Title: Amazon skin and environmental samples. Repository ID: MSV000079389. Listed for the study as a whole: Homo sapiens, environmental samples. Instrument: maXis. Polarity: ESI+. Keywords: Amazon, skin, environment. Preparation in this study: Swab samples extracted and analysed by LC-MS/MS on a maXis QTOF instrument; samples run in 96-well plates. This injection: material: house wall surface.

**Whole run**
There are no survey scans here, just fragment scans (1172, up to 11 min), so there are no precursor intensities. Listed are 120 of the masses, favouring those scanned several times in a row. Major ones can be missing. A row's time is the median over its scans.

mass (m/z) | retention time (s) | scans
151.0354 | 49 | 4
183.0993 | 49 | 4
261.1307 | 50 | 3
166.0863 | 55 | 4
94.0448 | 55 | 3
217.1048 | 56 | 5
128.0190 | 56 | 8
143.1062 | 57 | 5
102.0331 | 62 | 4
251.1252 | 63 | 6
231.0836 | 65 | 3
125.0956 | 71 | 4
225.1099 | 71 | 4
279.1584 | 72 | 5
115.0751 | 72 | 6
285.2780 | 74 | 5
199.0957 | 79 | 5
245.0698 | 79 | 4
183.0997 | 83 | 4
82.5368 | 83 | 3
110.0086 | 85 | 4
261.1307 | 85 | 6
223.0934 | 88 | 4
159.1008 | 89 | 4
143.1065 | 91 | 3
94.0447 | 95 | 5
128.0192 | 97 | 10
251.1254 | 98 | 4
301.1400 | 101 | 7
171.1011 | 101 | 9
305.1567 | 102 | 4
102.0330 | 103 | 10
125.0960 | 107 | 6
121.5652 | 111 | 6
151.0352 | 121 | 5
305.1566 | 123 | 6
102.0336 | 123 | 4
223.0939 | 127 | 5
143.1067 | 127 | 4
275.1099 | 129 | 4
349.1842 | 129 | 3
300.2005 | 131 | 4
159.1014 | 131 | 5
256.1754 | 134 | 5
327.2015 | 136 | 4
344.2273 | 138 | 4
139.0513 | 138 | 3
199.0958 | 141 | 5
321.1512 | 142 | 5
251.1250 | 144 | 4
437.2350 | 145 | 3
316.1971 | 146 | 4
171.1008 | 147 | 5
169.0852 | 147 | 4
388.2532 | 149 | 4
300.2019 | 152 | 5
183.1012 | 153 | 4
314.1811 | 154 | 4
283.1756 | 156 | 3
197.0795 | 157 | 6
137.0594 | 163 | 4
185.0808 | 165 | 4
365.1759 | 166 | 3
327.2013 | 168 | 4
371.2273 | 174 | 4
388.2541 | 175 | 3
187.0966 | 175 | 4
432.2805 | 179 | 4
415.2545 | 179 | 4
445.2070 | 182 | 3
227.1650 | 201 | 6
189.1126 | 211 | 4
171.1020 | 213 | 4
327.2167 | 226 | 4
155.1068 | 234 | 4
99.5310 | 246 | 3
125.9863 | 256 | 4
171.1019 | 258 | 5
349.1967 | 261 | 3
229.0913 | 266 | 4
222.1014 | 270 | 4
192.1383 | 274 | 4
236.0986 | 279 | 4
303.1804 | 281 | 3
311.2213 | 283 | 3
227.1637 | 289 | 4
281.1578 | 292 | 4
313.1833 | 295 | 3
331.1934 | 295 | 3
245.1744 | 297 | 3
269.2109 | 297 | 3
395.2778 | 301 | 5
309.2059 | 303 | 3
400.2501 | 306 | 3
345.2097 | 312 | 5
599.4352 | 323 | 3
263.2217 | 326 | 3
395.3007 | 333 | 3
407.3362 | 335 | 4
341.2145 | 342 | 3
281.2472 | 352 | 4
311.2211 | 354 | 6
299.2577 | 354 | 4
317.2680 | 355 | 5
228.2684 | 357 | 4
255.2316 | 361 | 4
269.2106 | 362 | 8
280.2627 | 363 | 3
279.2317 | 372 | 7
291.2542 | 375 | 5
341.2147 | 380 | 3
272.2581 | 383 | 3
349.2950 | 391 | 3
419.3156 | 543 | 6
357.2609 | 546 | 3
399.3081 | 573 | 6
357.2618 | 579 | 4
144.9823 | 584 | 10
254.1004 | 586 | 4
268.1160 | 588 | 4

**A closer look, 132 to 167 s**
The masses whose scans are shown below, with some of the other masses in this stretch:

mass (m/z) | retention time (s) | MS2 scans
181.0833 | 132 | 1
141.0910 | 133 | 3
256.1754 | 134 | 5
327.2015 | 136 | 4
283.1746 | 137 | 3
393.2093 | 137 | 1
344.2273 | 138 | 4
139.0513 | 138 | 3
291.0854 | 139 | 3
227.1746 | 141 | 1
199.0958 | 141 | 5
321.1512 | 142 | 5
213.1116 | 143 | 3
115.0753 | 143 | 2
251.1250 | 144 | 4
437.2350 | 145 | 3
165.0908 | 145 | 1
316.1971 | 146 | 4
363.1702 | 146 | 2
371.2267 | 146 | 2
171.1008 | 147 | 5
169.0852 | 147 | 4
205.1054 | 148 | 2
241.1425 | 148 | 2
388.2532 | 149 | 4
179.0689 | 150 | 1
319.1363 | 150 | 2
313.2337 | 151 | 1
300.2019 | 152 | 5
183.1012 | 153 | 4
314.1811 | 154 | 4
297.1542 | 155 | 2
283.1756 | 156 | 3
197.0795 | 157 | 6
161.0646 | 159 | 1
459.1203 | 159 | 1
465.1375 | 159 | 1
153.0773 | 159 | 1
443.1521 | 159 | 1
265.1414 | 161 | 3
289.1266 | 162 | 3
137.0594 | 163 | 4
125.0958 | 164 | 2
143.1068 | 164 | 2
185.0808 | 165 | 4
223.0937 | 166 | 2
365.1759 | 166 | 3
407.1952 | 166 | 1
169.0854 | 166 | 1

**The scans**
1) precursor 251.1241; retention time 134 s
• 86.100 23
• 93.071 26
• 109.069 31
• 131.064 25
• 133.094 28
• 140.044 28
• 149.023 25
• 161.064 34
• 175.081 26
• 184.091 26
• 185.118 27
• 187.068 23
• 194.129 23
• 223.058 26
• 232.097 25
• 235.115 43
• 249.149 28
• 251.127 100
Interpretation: Best ion formula, uncertain: C12H20NaO4+. A better scan would help confirm this. Much of the strong signal is not assigned to this ion.

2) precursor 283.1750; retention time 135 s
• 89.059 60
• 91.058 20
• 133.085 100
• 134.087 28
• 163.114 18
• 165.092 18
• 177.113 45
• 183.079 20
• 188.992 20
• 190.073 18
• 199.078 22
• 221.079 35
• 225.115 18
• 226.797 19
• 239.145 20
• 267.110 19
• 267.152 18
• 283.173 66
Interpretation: Fragments with one fitting formula: 89.059 C4H9O2+. Possible markers: 89.059 (polyethylene glycol unit).

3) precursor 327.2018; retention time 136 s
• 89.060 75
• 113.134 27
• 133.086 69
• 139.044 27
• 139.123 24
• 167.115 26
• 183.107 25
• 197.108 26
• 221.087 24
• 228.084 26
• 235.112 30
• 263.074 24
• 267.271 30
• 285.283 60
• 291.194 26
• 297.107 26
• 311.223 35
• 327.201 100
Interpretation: Tentatively heptaethylene glycol, OCCOCCOCCOCCOCCOCCOCCO (C14H30O8, [M+H]+). Much of the strong signal is not assigned to this ion.

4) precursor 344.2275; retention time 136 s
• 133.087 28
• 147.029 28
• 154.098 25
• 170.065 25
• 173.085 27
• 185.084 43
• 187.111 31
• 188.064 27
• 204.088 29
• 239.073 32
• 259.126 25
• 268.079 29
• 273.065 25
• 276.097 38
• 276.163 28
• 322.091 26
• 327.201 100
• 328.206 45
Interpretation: Elutes with scan 3, and together they fit one molecule, C14H30O8, as [M+H]+ there and [M+NH4]+ here. So this ion is probably C14H34NO8+.

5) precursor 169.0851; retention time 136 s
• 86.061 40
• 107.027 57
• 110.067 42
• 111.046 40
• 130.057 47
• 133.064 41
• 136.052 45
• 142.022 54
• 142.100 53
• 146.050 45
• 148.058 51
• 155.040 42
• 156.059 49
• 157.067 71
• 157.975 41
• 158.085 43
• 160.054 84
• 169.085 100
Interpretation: Best ion formula, uncertain: C9H13O3+. A better scan would help confirm this. Much of the strong signal is not assigned to this ion.

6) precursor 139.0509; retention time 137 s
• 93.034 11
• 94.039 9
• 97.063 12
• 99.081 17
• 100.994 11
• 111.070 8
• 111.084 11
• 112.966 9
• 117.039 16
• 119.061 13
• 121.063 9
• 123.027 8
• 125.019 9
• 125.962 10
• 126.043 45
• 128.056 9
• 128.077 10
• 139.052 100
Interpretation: Best ion formula, uncertain: C6H7N2O2+.

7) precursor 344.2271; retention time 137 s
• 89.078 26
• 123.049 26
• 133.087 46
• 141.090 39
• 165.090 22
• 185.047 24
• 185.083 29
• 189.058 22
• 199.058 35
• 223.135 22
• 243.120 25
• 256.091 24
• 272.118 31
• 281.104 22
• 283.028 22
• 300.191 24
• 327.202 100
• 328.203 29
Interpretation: Comes out with scan 3, and together they fit one molecule, C14H30O8, as [M+H]+ there and [M+NH4]+ here. Without that clue: Fragments with one fitting formula: 133.087 C6H13O3+. Possible markers: 133.087 (polyethylene glycol unit).

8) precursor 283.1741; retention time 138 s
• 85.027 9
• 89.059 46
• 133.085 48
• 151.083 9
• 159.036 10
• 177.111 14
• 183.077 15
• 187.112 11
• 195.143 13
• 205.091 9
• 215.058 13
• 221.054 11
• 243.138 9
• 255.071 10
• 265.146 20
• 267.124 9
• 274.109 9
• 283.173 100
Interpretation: Best ion formula, uncertain: C12H27O7+. A better scan would help confirm this.

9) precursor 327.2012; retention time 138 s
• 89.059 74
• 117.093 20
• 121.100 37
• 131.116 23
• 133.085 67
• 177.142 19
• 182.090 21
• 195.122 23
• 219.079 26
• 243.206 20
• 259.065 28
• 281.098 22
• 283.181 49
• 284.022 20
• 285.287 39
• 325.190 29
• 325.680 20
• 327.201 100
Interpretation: Tentatively heptaethylene glycol, OCCOCCOCCOCCOCCOCCOCCO (C14H30O8, [M+H]+). Much of the strong signal is not assigned to this ion.

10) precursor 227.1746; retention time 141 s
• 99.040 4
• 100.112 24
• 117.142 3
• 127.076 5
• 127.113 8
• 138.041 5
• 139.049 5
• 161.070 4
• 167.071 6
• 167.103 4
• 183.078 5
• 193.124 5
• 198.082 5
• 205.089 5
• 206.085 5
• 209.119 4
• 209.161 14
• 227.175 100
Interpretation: Best ion formula, uncertain: C12H23N2O2+. This spectrum alone may not be enough to confirm it.

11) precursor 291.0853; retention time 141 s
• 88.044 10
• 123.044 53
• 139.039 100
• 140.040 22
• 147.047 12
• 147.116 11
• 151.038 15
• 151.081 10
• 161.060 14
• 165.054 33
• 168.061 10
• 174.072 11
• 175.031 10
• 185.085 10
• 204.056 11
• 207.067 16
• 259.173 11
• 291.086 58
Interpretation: Best ion formula, uncertain: C15H15O6+. Estimated probability 0.85. Class: Flavonoids.
Chance of each structure for C15H14O6 [M+H]+: epicatechin, Oc1cc(O)c2c(c1)OC(c1ccc(O)c(O)c1)C(O)C2, p=24% | 3`,4,4`,5,7-Pentahydroxyflavan, Oc1cc(O)c2c(c1)OC(c1ccc(O)c(O)c1)CC2O, p=3% | 2-(2,3-dihydroxyphenyl)-3,4-dihydro-2H-chromene-3,5,7-triol, Oc1cc(O)c2c(c1)OC(c1cccc(O)c1O)C(O)C2, p=3% | not listed, p=70%
Annotated peaks: 291.086: precursor | 207.067: C11H11O4+ | 165.054: C9H9O3+ | 161.060: C10H9O2+ | 151.038: C8H7O3+ | 139.039: C7H7O3+ | 123.044: C7H7O2+

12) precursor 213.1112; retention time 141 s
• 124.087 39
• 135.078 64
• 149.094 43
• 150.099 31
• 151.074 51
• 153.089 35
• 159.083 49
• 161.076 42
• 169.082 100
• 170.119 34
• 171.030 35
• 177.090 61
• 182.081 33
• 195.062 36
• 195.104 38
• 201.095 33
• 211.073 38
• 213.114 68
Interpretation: Precursor loses 2 H2O to 177.090, C2H4O2 to 153.089, CH2O2 + H2O to 149.094.

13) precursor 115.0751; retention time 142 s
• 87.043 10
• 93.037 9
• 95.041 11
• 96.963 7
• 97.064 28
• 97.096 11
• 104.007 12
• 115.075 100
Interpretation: C6H11O2+; most likely C6H10O2 as [M+H]+. No structure assigned.

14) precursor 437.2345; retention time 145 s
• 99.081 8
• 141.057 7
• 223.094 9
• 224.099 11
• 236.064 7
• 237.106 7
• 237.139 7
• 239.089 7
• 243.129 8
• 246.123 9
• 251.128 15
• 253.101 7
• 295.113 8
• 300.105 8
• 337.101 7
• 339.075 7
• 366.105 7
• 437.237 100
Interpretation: Best ion formula, uncertain: C18H38NaO10+. This ion alone may not settle the call.

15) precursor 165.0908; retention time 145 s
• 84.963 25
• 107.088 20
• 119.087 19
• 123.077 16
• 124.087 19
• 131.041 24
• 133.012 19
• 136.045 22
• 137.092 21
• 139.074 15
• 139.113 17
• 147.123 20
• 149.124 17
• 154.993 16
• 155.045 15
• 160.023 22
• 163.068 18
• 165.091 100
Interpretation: C10H13O2+; most likely C10H12O2 as [M+H]+. No structure assigned. Much of the strong signal is not assigned to this ion.

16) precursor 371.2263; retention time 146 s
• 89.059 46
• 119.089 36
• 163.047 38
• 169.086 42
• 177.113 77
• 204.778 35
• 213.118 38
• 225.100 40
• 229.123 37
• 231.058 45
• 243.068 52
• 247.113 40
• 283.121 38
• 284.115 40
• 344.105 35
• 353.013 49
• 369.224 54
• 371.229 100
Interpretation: Best ion formula, uncertain: C16H35O9+. A better scan would help confirm this. Much of the strong signal is not assigned to this ion.

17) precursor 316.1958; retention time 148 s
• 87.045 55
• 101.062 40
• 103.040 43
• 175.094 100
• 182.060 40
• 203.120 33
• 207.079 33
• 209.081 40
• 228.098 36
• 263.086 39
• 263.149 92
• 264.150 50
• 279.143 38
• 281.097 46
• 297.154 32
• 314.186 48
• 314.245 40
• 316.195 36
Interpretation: Fragments with one fitting formula: 103.040 C4H7O3+, 87.045 C4H7O2+.

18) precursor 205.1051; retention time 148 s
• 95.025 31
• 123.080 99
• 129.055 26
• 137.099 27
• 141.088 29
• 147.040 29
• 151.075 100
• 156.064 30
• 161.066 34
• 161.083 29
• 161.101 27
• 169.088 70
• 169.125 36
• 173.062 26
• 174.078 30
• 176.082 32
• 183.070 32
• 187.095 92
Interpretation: Precursor loses H2O to 187.095, CH2O2 + H2O to 141.088. Fragments with one fitting formula: 129.055 C6H9O3+.

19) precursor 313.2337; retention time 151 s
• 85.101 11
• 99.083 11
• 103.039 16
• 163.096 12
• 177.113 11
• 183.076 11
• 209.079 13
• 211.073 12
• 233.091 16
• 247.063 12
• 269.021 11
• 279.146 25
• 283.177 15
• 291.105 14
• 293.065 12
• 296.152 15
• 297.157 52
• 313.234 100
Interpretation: Fragments with one fitting formula: 103.039 C4H7O3+, 85.101 C6H13+.

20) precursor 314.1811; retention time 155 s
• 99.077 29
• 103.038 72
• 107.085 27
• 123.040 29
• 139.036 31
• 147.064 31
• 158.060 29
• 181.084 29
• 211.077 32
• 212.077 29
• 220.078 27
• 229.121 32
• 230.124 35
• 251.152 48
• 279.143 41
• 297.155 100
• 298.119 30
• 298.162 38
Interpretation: Best ion formula, uncertain: C12H28NO8+. This spectrum alone may not be enough to confirm it.

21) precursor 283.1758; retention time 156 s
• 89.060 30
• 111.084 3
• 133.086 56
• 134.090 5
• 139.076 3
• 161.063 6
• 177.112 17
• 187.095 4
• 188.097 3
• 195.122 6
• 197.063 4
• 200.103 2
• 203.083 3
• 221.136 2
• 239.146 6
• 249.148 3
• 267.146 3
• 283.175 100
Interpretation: Tentatively Hexaethylene glycol, OCCOCCOCCOCCOCCOCCO (C12H26O7, [M+H]+). Estimated probability 0.52. Class: Organooxygen compounds. A better scan would help confirm this.
Chance of each structure for C12H26O7 [M+H]+: Hexaethylene glycol, OCCOCCOCCOCCOCCOCCO, p=52% | not listed, p=48%
Annotated peaks: 283.175: precursor | 195.122: C8H19O5+ | 177.112: C8H17O4+ | 139.076: C8H11O2+ | 133.086: C6H13O3+ | 89.060: C4H9O2+

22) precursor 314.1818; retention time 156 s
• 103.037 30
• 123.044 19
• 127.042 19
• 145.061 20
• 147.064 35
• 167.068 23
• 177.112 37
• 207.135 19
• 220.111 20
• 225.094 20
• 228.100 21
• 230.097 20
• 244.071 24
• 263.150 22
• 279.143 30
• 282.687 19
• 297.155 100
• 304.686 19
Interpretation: Formula candidates: C12H28NO8+, score 0.58. Under C12H28NO8+: assigned product ions: 297.155 C12H25O8+, 279.143 C12H23O7+, 177.112 C8H17O4+, 147.064 C6H11O4+, 123.044 C7H7O2+. Precursor loses NH3 to 297.155, H2O + NH3 to 279.143.

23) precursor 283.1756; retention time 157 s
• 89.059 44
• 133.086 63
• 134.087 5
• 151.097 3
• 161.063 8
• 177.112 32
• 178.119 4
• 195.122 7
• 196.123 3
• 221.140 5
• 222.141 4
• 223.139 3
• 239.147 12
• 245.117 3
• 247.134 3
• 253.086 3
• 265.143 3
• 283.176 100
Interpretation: Tentatively Hexaethylene glycol, OCCOCCOCCOCCOCCOCCO (C12H26O7, [M+H]+). Estimated probability 0.52. Class: Organooxygen compounds. A better scan would help confirm this.
Chance of each structure for C12H26O7 [M+H]+: Hexaethylene glycol, OCCOCCOCCOCCOCCOCCO, p=52% | not listed, p=48%
Annotated peaks: 283.176: precursor | 195.122: C8H19O5+ | 177.112: C8H17O4+ | 151.097: C6H15O4+ | 133.086: C6H13O3+ | 89.059: C4H9O2+

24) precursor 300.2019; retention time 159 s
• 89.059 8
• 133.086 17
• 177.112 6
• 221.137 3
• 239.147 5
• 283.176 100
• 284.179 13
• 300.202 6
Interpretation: Comes out with scan 21, and the two masses fit one molecule, C12H26O7, as [M+H]+ there and [M+NH4]+ here. [M+NH4]+ of C12H26O7: Hexaethylene glycol, OCCOCCOCCOCCOCCOCCO. Estimated probability 0.94. Class: Organooxygen compounds.
Chance of each structure for C12H26O7 [M+NH4]+: Hexaethylene glycol, OCCOCCOCCOCCOCCOCCO, p=94% | not listed, p=6%
Annotated peaks: 300.202: precursor | 283.176: C12H27O7+ | 133.086: C6H13O3+ from *CCOCCOCCO | 89.059: C4H9O2+ from *CCOCCO

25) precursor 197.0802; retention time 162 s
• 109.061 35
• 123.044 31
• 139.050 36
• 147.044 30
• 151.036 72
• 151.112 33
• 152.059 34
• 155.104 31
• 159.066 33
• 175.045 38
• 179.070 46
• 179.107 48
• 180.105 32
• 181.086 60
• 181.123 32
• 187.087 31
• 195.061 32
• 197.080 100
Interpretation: The ion is C10H13O4+. A better scan would help confirm this. Much of the strong signal is not assigned to this ion.

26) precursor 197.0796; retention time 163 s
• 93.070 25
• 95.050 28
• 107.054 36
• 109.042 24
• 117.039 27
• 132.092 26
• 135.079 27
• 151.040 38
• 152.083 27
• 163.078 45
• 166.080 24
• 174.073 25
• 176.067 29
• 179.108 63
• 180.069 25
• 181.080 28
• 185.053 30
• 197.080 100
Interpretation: The ion is C10H13O4+. A better scan would help confirm this. Much of the strong signal is not assigned to this ion.

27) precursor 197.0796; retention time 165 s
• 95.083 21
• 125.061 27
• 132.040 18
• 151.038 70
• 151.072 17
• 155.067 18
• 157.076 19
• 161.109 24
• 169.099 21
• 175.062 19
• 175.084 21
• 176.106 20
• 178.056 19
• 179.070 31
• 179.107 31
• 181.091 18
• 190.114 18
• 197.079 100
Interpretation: Precursor loses H2O to 179.070, C2H6O to 151.038.

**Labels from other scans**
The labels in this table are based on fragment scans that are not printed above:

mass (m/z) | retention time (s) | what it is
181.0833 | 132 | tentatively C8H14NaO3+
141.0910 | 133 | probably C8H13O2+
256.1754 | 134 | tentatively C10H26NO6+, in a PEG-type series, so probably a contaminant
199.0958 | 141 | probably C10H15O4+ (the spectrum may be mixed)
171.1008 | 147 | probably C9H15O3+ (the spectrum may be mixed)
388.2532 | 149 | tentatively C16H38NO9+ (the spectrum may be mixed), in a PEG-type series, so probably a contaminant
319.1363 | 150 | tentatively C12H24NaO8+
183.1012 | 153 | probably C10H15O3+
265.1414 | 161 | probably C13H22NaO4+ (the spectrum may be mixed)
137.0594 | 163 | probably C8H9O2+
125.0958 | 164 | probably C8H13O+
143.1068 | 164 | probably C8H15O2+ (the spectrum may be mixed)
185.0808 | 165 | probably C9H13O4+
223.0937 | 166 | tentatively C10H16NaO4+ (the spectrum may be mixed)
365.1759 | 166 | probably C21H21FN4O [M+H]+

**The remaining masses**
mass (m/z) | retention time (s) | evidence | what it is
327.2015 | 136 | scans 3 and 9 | tentatively heptaethylene glycol, C14H30O8 [M+H]+ (the spectrum may be mixed), usually a lab contaminant
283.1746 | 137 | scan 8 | tentatively C12H27O7+, in a PEG-type series, so probably a contaminant
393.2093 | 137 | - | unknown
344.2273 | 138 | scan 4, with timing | probably [M+NH4]+ of the molecule that gives 327.2015 (tentatively heptaethylene glycol), usually a lab contaminant
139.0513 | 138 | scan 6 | tentatively C6H7N2O2+
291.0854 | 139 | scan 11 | tentatively C15H15O6+
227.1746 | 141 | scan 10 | tentatively C12H23N2O2+
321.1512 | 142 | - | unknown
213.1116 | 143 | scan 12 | unknown
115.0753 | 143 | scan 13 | probably C6H10O2 [M+H]+
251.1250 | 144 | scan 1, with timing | probably [2M+Na]+ of the molecule that gives 115.0753 (C6H10O2)
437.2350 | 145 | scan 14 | tentatively C18H38NaO10+
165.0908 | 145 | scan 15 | probably C10H12O2 [M+H]+ (the spectrum may be mixed)
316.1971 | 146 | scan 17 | unknown
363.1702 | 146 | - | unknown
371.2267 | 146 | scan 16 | tentatively C16H35O9+ (the spectrum may be mixed), in a PEG-type series, so probably a contaminant
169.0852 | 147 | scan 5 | tentatively C9H13O3+ (the spectrum may be mixed)
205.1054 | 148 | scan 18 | unknown
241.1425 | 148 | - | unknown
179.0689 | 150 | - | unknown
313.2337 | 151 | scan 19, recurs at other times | unknown (perhaps background, or a peak's tail)
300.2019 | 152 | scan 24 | Hexaethylene glycol, C12H26O7 [M+NH4]+, usually a lab contaminant
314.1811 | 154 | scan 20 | tentatively C12H28NO8+
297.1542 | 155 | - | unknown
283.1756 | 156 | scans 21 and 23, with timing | probably [M+H]+ of the molecule that gives 300.2019 (Hexaethylene glycol), usually a lab contaminant
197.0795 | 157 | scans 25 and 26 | probably C10H13O4+ (the spectrum may be mixed)
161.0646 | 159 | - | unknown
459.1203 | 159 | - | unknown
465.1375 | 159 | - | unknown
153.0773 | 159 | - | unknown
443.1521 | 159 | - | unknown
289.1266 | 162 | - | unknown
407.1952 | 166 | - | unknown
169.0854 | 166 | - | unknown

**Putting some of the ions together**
- At 136 s, 2 masses probably come from one molecule, tentatively heptaethylene glycol (C14H30O8), usually a lab contaminant: 327.2015 [M+H]+ and 344.2273 [M+NH4]+.
- At 143 s, 2 masses probably come from one molecule, C6H10O2: 115.0753 [M+H]+ and 251.1250 [2M+Na]+.
- At 152 s, 2 masses probably come from one molecule, Hexaethylene glycol (C12H26O7), usually a lab contaminant: 300.2019 [M+NH4]+ and 283.1756 [M+H]+.